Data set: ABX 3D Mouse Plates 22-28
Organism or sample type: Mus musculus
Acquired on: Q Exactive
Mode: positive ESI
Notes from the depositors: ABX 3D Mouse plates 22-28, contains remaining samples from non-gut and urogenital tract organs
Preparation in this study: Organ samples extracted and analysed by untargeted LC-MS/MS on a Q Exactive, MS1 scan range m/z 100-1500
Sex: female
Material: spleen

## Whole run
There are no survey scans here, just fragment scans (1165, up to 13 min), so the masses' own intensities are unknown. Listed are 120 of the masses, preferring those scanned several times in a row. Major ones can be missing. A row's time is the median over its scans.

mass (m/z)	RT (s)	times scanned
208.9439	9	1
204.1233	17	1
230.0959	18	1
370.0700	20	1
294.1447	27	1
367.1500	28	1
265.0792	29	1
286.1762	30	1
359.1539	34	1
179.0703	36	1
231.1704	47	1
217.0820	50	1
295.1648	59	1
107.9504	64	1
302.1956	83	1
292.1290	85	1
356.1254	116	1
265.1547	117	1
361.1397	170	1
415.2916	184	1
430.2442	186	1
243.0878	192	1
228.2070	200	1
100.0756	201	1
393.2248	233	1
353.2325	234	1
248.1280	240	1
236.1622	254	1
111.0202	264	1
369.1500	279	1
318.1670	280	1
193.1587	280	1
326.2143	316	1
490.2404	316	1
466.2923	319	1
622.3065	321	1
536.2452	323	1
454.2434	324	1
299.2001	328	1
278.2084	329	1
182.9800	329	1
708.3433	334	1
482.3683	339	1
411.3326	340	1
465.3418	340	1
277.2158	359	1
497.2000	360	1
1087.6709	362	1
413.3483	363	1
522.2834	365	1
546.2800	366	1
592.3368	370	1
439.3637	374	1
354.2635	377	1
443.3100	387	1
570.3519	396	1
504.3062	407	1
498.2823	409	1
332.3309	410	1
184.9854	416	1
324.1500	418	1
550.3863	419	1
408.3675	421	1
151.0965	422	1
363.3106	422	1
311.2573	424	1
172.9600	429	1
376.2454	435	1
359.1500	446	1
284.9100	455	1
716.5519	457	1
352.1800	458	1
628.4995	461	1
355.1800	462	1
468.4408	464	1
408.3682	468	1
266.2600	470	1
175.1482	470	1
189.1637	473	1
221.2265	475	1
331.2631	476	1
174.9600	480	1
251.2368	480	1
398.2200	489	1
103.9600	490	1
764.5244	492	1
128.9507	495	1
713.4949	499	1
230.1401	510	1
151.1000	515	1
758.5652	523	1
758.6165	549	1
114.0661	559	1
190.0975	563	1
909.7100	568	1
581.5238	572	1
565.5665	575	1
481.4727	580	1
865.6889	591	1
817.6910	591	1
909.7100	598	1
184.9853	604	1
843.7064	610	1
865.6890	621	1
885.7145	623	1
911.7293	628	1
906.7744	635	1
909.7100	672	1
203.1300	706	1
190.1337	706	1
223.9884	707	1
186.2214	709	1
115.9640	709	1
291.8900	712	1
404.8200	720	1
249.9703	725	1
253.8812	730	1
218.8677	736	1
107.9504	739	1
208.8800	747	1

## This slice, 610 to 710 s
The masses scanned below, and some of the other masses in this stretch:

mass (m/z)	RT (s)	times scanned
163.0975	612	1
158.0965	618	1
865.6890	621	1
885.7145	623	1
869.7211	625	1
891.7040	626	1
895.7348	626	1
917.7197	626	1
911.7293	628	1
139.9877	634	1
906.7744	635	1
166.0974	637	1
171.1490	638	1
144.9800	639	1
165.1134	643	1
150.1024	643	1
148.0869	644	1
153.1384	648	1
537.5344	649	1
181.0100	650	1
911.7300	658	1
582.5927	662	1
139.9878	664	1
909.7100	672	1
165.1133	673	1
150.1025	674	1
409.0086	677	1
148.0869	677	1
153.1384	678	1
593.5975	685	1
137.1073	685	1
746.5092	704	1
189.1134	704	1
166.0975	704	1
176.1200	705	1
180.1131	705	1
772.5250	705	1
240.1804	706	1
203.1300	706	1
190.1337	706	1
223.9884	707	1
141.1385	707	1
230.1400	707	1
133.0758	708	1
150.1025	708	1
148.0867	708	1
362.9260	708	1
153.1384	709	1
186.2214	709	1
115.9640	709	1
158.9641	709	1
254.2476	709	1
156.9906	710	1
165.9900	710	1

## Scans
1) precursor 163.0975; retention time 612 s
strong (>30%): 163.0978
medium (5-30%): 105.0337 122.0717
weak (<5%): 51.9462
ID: The ion is C8H11N4+. (p = 0.96).
Peak formulas, by exact mass:
- 122.0717 C6H8N3+
- 163.0978 precursor

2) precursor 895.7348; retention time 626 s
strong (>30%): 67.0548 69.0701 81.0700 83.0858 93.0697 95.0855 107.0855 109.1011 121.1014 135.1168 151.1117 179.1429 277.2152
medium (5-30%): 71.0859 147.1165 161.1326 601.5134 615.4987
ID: Ion formula probably C57H99O7+.
Peak formulas, by exact mass:
- 67.0548 C5H7+
- 69.0701 C5H9+
- 71.0859 C5H11+
- 81.0700 C6H9+
- 83.0858 C6H11+
- 93.0697 C7H9+
- 95.0855 C7H11+
- 107.0855 C8H11+
- 109.1011 C8H13+
- 121.1014 C9H13+
- 135.1168 C10H15+
- 147.1165 C11H15+
- 151.1117 C10H15O+
- 161.1326 C12H17+
- 179.1429 C12H19O+
- 277.2152 C18H29O2+
- 615.4987 C39H67O5+

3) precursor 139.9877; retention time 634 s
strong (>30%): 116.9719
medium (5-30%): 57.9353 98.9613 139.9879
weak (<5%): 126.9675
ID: Reads as inorganic or metal-containing ion. (p = 0.80)

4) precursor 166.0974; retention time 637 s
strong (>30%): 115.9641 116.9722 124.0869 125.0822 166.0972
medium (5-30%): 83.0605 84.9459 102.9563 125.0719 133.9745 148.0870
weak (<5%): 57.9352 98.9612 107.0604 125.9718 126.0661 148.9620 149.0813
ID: The ion is C8H12N3O+. This scan alone may not settle the call.

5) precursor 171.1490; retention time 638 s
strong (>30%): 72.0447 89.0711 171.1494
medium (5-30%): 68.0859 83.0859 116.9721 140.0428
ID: Ion C9H19N2O+, likely [M+H]+ of C9H18N2O; structure open. (p = 0.89).
Ranked candidates for C9H18N2O [M+H]+:
- 3-Cyclohexyl-1,1-dimethylurea, CN(C)C(=O)NC1CCCCC1 (0.19)
- not listed (0.81)
Peak formulas, by exact mass:
- 72.0447 C3H6NO+
- 83.0859 C6H11+
- 89.0711 C3H9N2O+
- 171.1494 precursor

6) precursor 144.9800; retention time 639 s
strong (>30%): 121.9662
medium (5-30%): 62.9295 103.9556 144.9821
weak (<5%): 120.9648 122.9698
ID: Reads as inorganic or metal-containing ion. This scan alone may not settle the call. (p = 0.78)

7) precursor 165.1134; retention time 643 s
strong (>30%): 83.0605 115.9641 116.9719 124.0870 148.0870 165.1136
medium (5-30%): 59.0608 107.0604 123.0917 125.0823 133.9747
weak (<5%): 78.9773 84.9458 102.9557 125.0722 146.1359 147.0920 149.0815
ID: Ion formula probably C8H13N4+. (p = 0.88).
Peak formulas, by exact mass:
- 59.0608 C2H7N2+
- 83.0605 C4H7N2+
- 107.0604 C6H7N2+
- 123.0917 C7H11N2+
- 124.0870 C6H10N3+
- 125.0823 C5H9N4+
- 148.0870 C8H10N3+
- 165.1136 precursor

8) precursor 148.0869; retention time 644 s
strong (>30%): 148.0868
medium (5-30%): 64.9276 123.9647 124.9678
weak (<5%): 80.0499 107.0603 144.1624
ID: Ion formula probably C8H10N3+.

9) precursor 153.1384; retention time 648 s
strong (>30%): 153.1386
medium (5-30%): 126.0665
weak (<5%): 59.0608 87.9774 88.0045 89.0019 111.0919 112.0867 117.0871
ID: Ion formula probably C9H17N2+. This scan alone may not settle the call.

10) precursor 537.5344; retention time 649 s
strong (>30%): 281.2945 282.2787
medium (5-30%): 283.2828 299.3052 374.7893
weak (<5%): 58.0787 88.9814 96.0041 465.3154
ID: [M+H]+ of C34H68N2O2; a weak lead is N-[2-(hexadecanoylamino)ethyl]hexadecanamide, CCCCCCCCCCCCCCCC(=O)NCCNC(=O)CCCCCCCCCCCCCCC or something close to it. (p = 0.67). Likely class: Fatty Acyls.
Peak formulas, by exact mass:
- 281.2945 C18H37N2+
- 282.2787 C18H36NO+
- 299.3052 C18H39N2O+

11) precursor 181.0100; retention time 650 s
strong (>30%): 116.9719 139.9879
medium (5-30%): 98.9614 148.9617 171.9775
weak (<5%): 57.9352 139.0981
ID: Reads as inorganic or metal-containing ion. (p = 0.80)

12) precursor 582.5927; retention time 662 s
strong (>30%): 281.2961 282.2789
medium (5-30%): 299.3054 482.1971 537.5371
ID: [M+NH4]+ of C36H72N2O2; a weak lead is N-[2-(hexadecanoylamino)ethyl]octadecanamide, CCCCCCCCCCCCCCCCCC(=O)NCCNC(=O)CCCCCCCCCCCCCCC or something close to it. (p = 0.65).
Peak formulas, by exact mass:
- 281.2961 C18H37N2+
- 282.2789 C18H36NO+
- 299.3054 C18H39N2O+
- 537.5371 C34H69N2O2+

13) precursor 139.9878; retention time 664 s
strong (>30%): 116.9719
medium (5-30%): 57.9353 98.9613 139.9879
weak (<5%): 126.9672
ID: Reads as inorganic or metal-containing ion. (p = 0.80)

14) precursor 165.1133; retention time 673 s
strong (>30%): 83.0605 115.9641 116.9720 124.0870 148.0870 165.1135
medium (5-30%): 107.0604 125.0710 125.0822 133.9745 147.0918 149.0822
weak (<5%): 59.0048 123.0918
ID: Ion formula probably C8H13N4+. (p = 0.88).
Peak formulas, by exact mass:
- 83.0605 C4H7N2+
- 107.0604 C6H7N2+
- 123.0918 C7H11N2+
- 124.0870 C6H10N3+
- 125.0822 C5H9N4+
- 148.0870 C8H10N3+
- 149.0822 C7H9N4+
- 165.1135 precursor

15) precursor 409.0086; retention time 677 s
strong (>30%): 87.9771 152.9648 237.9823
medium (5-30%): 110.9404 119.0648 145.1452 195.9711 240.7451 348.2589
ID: Reads as inorganic or metal-containing ion. (p = 0.80)

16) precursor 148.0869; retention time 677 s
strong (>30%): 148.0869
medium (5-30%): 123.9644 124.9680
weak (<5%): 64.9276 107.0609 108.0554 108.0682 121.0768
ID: Ion formula probably C8H10N3+.

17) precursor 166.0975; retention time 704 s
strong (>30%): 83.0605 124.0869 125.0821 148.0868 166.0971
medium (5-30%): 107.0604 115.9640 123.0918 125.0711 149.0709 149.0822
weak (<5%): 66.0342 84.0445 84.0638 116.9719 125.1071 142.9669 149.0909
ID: Ion C8H12N3O+, likely [M+H]+ of C8H11N3O; structure open. (p = 0.98).
Peak formulas, by exact mass:
- 83.0605 C4H7N2+
- 107.0604 C6H7N2+
- 123.0918 C7H11N2+
- 124.0869 C6H10N3+
- 125.0711 C6H9N2O+
- 148.0868 C8H10N3+
- 149.0709 C8H9N2O+
- 166.0971 precursor

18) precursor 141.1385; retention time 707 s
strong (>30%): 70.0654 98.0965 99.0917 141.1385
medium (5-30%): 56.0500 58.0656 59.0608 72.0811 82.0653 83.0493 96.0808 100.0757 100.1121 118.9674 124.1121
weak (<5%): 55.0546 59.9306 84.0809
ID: Ion C8H17N2+, likely [M+H]+ of C8H16N2; structure open. (p = 0.71).
Peak formulas, by exact mass:
- 55.0546 C4H7+
- 56.0500 C3H6N+
- 58.0656 C3H8N+
- 59.0608 C2H7N2+
- 70.0654 C4H8N+
- 72.0811 C4H10N+
- 82.0653 C5H8N+
- 84.0809 C5H10N+
- 96.0808 C6H10N+
- 98.0965 C6H12N+
- 99.0917 C5H11N2+
- 100.1121 C6H14N+
- 124.1121 C8H14N+
- 141.1385 precursor

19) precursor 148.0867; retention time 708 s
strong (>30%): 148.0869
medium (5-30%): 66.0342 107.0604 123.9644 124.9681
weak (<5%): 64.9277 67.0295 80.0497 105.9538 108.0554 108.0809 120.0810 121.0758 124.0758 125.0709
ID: The ion is C8H10N3+. (p = 1.00).
Peak formulas, by exact mass:
- 66.0342 C4H4N+
- 67.0295 C3H3N2+
- 80.0497 C5H6N+
- 107.0604 C6H7N2+
- 108.0554 C5H6N3+
- 108.0809 C7H10N+
- 121.0758 C7H9N2+
- 148.0869 precursor

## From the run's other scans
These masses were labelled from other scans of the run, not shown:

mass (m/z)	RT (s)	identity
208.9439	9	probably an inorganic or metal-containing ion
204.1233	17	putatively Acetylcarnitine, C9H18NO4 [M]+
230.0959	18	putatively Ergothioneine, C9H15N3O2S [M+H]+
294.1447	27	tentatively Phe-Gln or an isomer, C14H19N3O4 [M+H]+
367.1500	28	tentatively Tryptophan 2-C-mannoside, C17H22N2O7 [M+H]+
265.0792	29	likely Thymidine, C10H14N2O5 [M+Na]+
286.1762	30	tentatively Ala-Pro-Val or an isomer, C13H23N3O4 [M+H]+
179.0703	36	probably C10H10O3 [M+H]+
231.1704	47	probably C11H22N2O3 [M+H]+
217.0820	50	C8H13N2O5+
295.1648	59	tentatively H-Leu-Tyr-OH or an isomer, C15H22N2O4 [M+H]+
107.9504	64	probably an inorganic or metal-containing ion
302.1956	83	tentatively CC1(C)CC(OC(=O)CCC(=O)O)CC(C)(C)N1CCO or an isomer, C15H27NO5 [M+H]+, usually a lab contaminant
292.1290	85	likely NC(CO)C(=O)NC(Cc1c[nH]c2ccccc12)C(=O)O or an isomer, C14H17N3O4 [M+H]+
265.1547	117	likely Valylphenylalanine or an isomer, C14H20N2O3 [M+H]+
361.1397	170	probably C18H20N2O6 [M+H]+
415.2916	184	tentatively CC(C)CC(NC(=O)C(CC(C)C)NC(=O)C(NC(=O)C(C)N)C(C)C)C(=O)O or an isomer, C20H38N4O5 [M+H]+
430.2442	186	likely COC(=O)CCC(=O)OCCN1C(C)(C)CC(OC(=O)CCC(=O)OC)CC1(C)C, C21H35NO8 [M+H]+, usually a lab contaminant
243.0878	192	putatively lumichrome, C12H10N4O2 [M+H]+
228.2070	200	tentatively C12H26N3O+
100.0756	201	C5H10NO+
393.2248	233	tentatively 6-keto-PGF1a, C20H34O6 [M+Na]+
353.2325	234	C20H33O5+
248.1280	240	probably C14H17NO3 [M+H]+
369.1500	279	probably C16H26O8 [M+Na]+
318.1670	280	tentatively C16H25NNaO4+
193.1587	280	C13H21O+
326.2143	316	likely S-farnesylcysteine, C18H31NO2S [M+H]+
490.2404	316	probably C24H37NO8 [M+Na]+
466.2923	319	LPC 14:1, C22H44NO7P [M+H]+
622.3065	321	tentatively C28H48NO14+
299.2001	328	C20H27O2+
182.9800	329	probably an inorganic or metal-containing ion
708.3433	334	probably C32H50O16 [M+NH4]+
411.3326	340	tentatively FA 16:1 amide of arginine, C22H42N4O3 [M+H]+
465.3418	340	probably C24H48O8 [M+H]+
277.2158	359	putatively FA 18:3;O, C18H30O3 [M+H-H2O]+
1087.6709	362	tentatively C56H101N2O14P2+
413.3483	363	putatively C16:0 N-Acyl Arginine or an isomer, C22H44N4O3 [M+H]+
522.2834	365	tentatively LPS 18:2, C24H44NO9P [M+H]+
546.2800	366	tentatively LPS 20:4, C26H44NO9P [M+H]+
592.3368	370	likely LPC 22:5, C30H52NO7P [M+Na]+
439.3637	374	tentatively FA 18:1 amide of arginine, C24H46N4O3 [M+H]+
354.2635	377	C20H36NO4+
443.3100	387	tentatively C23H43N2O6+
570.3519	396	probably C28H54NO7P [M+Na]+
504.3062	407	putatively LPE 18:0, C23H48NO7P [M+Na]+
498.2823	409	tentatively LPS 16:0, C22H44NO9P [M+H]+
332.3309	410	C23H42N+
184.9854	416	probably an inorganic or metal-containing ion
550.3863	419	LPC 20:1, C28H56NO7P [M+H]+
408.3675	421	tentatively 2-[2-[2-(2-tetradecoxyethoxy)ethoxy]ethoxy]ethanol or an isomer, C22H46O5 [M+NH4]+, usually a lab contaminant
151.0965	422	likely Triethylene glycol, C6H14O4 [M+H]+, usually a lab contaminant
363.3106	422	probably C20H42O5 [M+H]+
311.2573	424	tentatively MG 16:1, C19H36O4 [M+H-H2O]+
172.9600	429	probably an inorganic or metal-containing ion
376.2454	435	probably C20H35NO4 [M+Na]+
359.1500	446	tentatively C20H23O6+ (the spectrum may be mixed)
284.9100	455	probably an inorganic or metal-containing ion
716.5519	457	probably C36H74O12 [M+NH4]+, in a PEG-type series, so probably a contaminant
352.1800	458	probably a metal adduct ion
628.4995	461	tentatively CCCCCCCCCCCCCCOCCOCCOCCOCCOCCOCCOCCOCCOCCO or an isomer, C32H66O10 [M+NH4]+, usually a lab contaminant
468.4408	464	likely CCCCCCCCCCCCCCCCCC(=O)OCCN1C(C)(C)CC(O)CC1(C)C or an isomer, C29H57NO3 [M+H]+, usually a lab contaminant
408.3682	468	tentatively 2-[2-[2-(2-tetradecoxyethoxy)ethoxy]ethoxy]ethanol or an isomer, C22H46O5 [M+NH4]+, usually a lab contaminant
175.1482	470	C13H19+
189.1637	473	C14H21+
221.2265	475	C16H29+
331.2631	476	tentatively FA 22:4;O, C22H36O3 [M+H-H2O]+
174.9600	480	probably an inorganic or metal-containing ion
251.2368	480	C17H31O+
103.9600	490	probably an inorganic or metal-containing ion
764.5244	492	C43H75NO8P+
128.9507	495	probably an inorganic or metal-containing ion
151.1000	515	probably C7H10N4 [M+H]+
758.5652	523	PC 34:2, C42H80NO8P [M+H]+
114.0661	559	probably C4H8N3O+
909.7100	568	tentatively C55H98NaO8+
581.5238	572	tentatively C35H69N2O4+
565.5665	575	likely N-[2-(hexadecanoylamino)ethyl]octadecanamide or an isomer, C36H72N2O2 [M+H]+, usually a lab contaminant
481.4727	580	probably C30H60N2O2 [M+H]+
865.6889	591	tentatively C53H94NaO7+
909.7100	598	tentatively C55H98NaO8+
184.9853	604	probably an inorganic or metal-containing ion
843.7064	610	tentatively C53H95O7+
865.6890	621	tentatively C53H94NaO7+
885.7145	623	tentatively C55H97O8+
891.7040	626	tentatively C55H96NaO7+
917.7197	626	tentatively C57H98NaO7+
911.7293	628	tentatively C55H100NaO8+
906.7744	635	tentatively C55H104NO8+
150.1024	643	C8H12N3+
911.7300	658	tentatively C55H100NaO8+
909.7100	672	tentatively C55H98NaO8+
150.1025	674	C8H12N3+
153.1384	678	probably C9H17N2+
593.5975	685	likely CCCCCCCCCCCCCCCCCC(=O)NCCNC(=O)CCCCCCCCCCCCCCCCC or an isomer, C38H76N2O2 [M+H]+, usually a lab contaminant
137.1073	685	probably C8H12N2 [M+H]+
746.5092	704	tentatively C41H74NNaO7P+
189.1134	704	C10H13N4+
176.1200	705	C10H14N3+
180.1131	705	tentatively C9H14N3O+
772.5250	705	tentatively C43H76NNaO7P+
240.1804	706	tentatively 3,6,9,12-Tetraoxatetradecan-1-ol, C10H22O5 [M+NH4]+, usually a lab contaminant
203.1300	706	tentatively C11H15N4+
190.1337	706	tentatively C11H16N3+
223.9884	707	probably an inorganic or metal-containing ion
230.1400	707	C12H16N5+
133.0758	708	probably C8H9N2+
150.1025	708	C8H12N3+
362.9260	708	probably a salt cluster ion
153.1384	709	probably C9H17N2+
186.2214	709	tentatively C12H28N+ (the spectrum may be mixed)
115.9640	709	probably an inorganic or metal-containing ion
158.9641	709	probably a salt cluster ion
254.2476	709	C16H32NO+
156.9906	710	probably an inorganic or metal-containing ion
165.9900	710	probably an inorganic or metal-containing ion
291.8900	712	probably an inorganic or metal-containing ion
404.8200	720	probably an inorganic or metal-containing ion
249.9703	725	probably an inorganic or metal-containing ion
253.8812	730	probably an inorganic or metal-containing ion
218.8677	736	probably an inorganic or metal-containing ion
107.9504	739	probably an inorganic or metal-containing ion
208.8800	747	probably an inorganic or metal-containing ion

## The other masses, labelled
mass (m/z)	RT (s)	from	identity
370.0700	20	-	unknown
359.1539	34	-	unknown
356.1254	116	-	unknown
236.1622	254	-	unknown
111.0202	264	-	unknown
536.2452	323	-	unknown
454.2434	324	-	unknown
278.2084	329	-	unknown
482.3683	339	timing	probably [M+NH4]+ of the molecule that gives 465.3418 (C24H48O8)
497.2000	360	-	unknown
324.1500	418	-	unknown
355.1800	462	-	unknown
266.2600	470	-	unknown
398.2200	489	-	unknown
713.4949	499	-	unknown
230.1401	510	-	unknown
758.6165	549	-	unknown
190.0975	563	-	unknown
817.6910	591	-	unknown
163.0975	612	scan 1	C8H11N4+
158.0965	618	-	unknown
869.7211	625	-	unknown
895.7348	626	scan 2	tentatively C57H99O7+
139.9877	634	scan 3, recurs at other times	probably an inorganic or metal-containing ion (perhaps background, or a peak's tail)
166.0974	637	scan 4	probably C8H12N3O+
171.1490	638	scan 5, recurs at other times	probably C9H18N2O [M+H]+ (perhaps background, or a peak's tail)
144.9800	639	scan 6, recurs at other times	probably an inorganic or metal-containing ion (perhaps background, or a peak's tail)
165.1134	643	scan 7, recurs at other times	tentatively C8H13N4+ (perhaps background, or a peak's tail)
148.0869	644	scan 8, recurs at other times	tentatively C8H10N3+ (perhaps background, or a peak's tail)
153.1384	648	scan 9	tentatively C9H17N2+
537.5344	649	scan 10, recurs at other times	tentatively N-[2-(hexadecanoylamino)ethyl]hexadecanamide or an isomer, C34H68N2O2 [M+H]+, usually a lab contaminant (perhaps background, or a peak's tail)
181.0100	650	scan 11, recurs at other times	probably an inorganic or metal-containing ion (perhaps background, or a peak's tail)
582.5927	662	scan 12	tentatively N-[2-(hexadecanoylamino)ethyl]octadecanamide or an isomer, C36H72N2O2 [M+NH4]+, usually a lab contaminant
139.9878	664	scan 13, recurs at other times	probably an inorganic or metal-containing ion (perhaps background, or a peak's tail)
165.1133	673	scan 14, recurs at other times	tentatively C8H13N4+ (perhaps background, or a peak's tail)
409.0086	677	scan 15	probably an inorganic or metal-containing ion
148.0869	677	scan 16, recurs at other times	tentatively C8H10N3+ (perhaps background, or a peak's tail)
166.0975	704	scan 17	probably C8H11N3O [M+H]+
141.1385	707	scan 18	probably C8H16N2 [M+H]+
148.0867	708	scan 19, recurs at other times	C8H10N3+ (perhaps background, or a peak's tail)

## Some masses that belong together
- At 340 s, 2 masses probably come from one molecule, C24H48O8: 465.3418 [M+H]+ and 482.3683 [M+NH4]+.